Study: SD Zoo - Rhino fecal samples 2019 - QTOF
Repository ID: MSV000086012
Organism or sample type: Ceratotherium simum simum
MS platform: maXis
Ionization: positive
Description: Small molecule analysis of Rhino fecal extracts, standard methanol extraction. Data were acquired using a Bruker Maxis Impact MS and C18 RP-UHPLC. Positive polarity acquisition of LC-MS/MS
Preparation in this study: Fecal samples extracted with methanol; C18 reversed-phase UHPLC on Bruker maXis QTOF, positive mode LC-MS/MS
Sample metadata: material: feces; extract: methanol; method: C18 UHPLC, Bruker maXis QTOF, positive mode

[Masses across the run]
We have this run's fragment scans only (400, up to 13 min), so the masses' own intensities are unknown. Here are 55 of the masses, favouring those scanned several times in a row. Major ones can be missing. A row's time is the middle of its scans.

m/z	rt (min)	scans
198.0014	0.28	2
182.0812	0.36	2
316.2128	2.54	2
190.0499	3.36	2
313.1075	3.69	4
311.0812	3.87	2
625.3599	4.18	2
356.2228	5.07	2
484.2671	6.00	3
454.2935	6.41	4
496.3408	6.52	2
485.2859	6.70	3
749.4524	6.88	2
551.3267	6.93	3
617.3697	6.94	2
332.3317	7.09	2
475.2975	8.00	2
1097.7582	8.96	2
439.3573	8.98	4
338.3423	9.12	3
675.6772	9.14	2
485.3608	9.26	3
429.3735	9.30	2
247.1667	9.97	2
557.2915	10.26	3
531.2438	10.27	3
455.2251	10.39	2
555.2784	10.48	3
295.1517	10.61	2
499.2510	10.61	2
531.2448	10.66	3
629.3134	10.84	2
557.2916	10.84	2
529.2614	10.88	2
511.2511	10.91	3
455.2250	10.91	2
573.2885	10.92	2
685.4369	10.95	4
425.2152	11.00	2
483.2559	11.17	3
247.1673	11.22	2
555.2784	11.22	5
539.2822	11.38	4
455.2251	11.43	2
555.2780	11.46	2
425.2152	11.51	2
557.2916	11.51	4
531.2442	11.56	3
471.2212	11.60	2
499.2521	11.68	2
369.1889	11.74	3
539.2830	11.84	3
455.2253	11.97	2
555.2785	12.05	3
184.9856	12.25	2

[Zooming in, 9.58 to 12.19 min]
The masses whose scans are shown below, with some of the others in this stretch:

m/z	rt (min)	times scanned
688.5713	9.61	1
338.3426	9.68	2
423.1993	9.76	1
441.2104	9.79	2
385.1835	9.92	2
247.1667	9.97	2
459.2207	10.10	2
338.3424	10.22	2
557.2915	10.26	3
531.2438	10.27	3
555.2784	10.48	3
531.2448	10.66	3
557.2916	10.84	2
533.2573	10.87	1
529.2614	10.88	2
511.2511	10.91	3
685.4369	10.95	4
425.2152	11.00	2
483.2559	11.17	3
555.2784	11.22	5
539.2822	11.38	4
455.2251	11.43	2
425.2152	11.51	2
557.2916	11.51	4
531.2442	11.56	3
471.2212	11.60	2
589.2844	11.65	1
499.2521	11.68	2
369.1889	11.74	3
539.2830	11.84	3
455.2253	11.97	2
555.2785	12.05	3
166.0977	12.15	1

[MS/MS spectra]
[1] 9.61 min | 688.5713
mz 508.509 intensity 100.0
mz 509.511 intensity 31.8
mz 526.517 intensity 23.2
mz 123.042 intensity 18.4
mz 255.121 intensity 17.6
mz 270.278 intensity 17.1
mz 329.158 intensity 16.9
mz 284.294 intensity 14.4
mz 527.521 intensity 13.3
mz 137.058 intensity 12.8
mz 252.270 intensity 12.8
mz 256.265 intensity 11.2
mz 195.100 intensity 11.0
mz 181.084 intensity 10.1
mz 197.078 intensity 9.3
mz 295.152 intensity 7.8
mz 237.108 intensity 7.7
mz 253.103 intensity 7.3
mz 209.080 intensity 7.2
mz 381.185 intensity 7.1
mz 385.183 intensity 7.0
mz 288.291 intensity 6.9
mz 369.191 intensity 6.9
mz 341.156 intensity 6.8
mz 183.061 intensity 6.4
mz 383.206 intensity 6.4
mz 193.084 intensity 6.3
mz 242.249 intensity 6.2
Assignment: Ion C39H78NO8+, likely [M+H]+ of C39H77NO8; structure open.

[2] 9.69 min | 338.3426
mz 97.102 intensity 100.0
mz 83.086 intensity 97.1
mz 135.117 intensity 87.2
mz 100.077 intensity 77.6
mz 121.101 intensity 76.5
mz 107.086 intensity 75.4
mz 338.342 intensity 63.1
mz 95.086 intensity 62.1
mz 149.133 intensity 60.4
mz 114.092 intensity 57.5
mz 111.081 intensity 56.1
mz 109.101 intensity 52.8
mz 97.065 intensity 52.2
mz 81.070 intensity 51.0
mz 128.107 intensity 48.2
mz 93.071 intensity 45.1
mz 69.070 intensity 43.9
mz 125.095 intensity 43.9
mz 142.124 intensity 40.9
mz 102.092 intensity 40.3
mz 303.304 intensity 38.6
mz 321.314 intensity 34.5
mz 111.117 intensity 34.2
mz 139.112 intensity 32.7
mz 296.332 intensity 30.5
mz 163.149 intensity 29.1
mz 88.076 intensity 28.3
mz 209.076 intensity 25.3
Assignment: Ion C22H44NO+, likely [M+H]+ of C22H43NO; structure open. (p = 0.95). Likely class: Fatty Acyls.
Peaks: m/z 338.342 precursor; m/z 303.304 C22H39+ (loss of H2O + NH3); m/z 296.332 C20H42N+ (loss of C2H2O); m/z 163.149 C12H19+; m/z 149.133 C11H17+; m/z 142.124 C8H16NO+; m/z 139.112 C9H15O+; m/z 135.117 C10H15+; m/z 128.107 C7H14NO+; m/z 121.101 C9H13+; m/z 114.092 C6H12NO+; m/z 111.117 C8H15+; m/z 111.081 C7H11O+; m/z 109.101 C8H13+; m/z 107.086 C8H11+; m/z 102.092 C5H12NO+; m/z 100.077 C5H10NO+; m/z 97.102 C7H13+; m/z 97.065 C6H9O+; m/z 95.086 C7H11+; m/z 93.071 C7H9+; m/z 88.076 C4H10NO+; m/z 83.086 C6H11+; m/z 81.070 C6H9+; m/z 69.070 C5H9+

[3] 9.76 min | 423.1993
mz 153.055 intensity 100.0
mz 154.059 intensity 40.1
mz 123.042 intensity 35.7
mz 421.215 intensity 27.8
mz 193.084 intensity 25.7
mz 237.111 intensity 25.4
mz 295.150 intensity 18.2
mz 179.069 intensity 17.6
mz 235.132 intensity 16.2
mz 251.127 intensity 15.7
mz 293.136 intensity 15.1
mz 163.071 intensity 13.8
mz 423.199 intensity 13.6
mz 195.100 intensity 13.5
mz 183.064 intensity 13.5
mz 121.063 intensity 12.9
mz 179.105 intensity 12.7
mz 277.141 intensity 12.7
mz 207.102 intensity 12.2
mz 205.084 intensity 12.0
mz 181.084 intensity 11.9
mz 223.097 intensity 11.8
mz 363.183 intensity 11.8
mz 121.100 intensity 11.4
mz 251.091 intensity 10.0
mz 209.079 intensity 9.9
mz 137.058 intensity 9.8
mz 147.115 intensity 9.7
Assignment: Tentative composition C20H32NaO8+. (p = 0.77).
Peaks: m/z 423.199 precursor; m/z 293.136 C14H22NaO5+; m/z 277.141 C14H22NaO4+; m/z 251.127 C14H19O4+; m/z 251.091 C11H16NaO5+; m/z 235.132 C12H20NaO3+; m/z 223.097 C12H15O4+; m/z 207.102 C12H15O3+; m/z 205.084 C10H14NaO3+; m/z 179.105 C9H16NaO2+; m/z 153.055 C8H9O3+

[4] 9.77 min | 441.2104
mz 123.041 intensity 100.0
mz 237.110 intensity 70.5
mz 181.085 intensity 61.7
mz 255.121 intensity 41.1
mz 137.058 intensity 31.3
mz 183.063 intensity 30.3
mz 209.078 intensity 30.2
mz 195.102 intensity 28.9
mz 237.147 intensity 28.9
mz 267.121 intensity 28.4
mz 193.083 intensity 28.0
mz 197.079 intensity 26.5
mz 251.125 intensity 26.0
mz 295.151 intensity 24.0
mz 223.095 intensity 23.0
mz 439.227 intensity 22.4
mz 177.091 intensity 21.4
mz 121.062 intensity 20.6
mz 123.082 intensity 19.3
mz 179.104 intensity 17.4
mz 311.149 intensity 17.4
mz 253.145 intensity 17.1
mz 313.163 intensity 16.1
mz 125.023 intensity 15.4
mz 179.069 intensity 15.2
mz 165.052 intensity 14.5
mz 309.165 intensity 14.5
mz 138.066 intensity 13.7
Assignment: Ion C20H34NaO9+, likely [M+Na]+ of C20H34O9; structure open. A better scan would help confirm this. (p = 0.81).
Peaks: m/z 313.163 C14H26NaO6+; m/z 267.121 C12H20NaO5+; m/z 253.145 C14H21O4+; m/z 251.125 C12H20NaO4+; m/z 237.147 C12H22NaO3+; m/z 223.095 C10H16NaO4+; m/z 179.104 C9H16NaO2+; m/z 177.091 C11H13O2+; m/z 165.052 C7H10NaO3+; m/z 125.023 C6H5O3+

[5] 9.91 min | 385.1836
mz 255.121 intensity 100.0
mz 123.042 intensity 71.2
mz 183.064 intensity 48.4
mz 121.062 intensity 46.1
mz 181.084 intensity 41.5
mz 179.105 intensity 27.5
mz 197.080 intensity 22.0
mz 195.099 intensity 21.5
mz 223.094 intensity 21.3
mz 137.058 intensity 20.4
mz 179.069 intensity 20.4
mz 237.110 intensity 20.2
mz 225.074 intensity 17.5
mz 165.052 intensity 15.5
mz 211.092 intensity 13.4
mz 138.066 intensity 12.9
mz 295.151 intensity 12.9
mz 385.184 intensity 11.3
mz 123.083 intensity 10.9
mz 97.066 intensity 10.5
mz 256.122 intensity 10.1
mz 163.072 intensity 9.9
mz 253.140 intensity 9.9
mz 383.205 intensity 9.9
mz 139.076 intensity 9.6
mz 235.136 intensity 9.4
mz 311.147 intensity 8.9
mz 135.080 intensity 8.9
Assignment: Tentative composition C17H30NaO8+. (p = 0.60).
Peaks: m/z 385.184 precursor; m/z 311.147 C14H24NaO6+ (loss of C3H6O2); m/z 225.074 C9H14NaO5+; m/z 223.094 C10H16NaO4+; m/z 179.105 C9H16NaO2+; m/z 165.052 C7H10NaO3+; m/z 139.076 C8H11O2+; m/z 135.080 C9H11O+; m/z 97.066 C6H9O+

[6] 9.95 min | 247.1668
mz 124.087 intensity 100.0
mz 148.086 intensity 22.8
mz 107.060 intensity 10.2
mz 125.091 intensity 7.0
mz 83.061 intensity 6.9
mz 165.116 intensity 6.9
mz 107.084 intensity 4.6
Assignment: Tentative composition C12H19N6+. (p = 0.74).
Peaks: m/z 148.086 C8H10N3+ (loss of C4H9N3); m/z 124.087 C6H10N3+; m/z 107.060 C6H7N2+; m/z 83.061 C4H7N2+

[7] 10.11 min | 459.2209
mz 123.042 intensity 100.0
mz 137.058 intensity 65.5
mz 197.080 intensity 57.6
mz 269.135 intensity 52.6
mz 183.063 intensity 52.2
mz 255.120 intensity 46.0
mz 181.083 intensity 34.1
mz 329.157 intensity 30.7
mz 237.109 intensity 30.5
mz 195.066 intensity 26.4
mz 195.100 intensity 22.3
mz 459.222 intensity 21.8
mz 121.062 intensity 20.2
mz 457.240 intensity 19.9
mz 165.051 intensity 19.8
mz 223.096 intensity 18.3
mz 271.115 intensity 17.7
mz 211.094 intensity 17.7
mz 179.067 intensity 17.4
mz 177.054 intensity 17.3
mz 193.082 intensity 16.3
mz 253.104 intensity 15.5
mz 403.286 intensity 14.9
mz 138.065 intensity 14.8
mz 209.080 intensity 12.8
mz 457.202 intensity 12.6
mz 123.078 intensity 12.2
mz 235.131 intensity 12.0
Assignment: Tentative composition C20H36NaO10+. Another ion of the same compound would help confirm this. (p = 0.86).
Peaks: m/z 459.222 precursor; m/z 329.157 C14H26NaO7+; m/z 271.115 C11H20NaO6+; m/z 269.135 C12H22NaO5+; m/z 253.104 C11H18NaO5+; m/z 235.131 C12H20NaO3+; m/z 211.094 C9H16NaO4+; m/z 195.066 C10H11O4+; m/z 123.078 C6H12NaO+

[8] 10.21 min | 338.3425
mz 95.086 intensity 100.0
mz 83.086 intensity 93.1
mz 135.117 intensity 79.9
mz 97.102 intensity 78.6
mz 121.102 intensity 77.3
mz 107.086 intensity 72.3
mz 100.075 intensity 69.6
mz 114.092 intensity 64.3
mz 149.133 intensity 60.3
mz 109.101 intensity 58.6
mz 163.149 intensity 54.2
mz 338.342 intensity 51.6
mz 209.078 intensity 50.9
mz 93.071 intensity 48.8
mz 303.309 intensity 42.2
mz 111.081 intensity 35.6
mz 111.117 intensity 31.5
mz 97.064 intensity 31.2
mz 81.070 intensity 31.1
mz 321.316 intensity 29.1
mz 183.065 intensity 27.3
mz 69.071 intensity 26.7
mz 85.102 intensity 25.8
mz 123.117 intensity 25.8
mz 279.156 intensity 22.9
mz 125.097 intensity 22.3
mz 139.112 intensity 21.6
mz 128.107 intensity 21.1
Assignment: Ion C22H44NO+, likely [M+H]+ of C22H43NO; structure open. (p = 0.95). Likely class: Fatty Acyls.
Peaks: m/z 338.342 precursor; m/z 321.316 C22H41O+ (loss of NH3); m/z 163.149 C12H19+; m/z 149.133 C11H17+; m/z 139.112 C9H15O+; m/z 135.117 C10H15+; m/z 128.107 C7H14NO+; m/z 125.097 C8H13O+; m/z 123.117 C9H15+; m/z 121.102 C9H13+; m/z 114.092 C6H12NO+; m/z 111.117 C8H15+; m/z 111.081 C7H11O+; m/z 109.101 C8H13+; m/z 107.086 C8H11+; m/z 100.075 C5H10NO+; m/z 97.102 C7H13+; m/z 97.064 C6H9O+; m/z 95.086 C7H11+; m/z 85.102 C6H13+; m/z 83.086 C6H11+; m/z 81.070 C6H9+; m/z 69.071 C5H9+

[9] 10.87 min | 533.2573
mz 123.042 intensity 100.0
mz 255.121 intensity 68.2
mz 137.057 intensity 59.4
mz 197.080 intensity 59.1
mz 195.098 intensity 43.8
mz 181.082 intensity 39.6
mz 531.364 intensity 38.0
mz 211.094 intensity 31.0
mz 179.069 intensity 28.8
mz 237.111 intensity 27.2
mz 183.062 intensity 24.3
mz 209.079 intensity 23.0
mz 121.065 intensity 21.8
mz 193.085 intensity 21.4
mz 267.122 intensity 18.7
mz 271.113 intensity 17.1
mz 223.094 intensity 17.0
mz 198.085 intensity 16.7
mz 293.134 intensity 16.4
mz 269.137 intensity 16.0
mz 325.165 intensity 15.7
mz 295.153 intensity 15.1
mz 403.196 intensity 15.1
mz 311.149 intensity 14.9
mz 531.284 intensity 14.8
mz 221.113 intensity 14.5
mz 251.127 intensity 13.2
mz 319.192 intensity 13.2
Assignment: Tentative composition C23H42NaO12+. Another ion of the same compound would help confirm this. (p = 0.50).
Peaks: m/z 293.134 C23H17+; m/z 271.113 C20H15O+; m/z 269.137 C12H22NaO5+; m/z 267.122 C14H19O5+; m/z 251.127 C12H20NaO4+; m/z 223.094 C10H16NaO4+; m/z 211.094 C9H16NaO4+

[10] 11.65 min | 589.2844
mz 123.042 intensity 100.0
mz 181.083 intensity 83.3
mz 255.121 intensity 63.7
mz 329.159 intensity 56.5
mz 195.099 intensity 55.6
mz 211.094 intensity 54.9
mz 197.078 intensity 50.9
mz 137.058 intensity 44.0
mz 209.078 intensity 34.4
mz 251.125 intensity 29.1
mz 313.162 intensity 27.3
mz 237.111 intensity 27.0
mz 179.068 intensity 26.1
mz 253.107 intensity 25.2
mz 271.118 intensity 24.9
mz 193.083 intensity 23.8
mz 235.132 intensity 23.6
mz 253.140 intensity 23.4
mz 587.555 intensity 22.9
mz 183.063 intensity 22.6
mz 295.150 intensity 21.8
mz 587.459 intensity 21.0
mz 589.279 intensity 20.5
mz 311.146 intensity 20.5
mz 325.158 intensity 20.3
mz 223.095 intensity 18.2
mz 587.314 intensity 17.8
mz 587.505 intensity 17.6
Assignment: Tentative formulas, best first: C26H46NaO13+ 0.09. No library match.

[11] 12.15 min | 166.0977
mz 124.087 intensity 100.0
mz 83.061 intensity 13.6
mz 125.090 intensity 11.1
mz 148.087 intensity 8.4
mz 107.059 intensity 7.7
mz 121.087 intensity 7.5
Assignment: Ion C8H12N3O+, likely [M+H]+ of C8H11N3O; structure open. (p = 1.00).
Peaks: m/z 148.087 C8H10N3+ (loss of H2O); m/z 124.087 C6H10N3+ (loss of C2H2O); m/z 83.061 C4H7N2+ (loss of C4H5NO)

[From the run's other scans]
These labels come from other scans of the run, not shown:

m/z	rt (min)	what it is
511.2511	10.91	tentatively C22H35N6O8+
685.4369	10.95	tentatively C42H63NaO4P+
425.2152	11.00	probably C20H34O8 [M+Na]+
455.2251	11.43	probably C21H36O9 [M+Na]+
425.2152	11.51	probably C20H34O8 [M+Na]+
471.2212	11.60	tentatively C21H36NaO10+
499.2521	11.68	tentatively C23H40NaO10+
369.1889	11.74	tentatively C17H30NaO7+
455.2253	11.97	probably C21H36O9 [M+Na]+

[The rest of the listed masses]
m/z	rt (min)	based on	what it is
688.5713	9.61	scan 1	probably C39H77NO8 [M+H]+
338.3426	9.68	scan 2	probably C22H43NO [M+H]+
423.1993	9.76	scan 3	tentatively C20H32NaO8+
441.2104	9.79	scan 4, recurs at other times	probably C20H34O9 [M+Na]+ (perhaps background, or a peak's tail)
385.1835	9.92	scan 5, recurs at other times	tentatively C17H30NaO8+ (perhaps background, or a peak's tail)
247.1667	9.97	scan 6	tentatively C12H19N6+
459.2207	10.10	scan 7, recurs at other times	tentatively C20H36NaO10+ (perhaps background, or a peak's tail)
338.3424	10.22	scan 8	probably C22H43NO [M+H]+
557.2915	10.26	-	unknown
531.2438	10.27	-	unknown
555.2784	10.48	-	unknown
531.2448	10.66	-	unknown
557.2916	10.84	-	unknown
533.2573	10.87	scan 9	tentatively C23H42NaO12+
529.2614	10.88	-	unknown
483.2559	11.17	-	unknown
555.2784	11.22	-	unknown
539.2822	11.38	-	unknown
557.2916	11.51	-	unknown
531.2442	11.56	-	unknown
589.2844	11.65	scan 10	unknown
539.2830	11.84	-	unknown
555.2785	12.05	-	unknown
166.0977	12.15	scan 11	probably C8H11N3O [M+H]+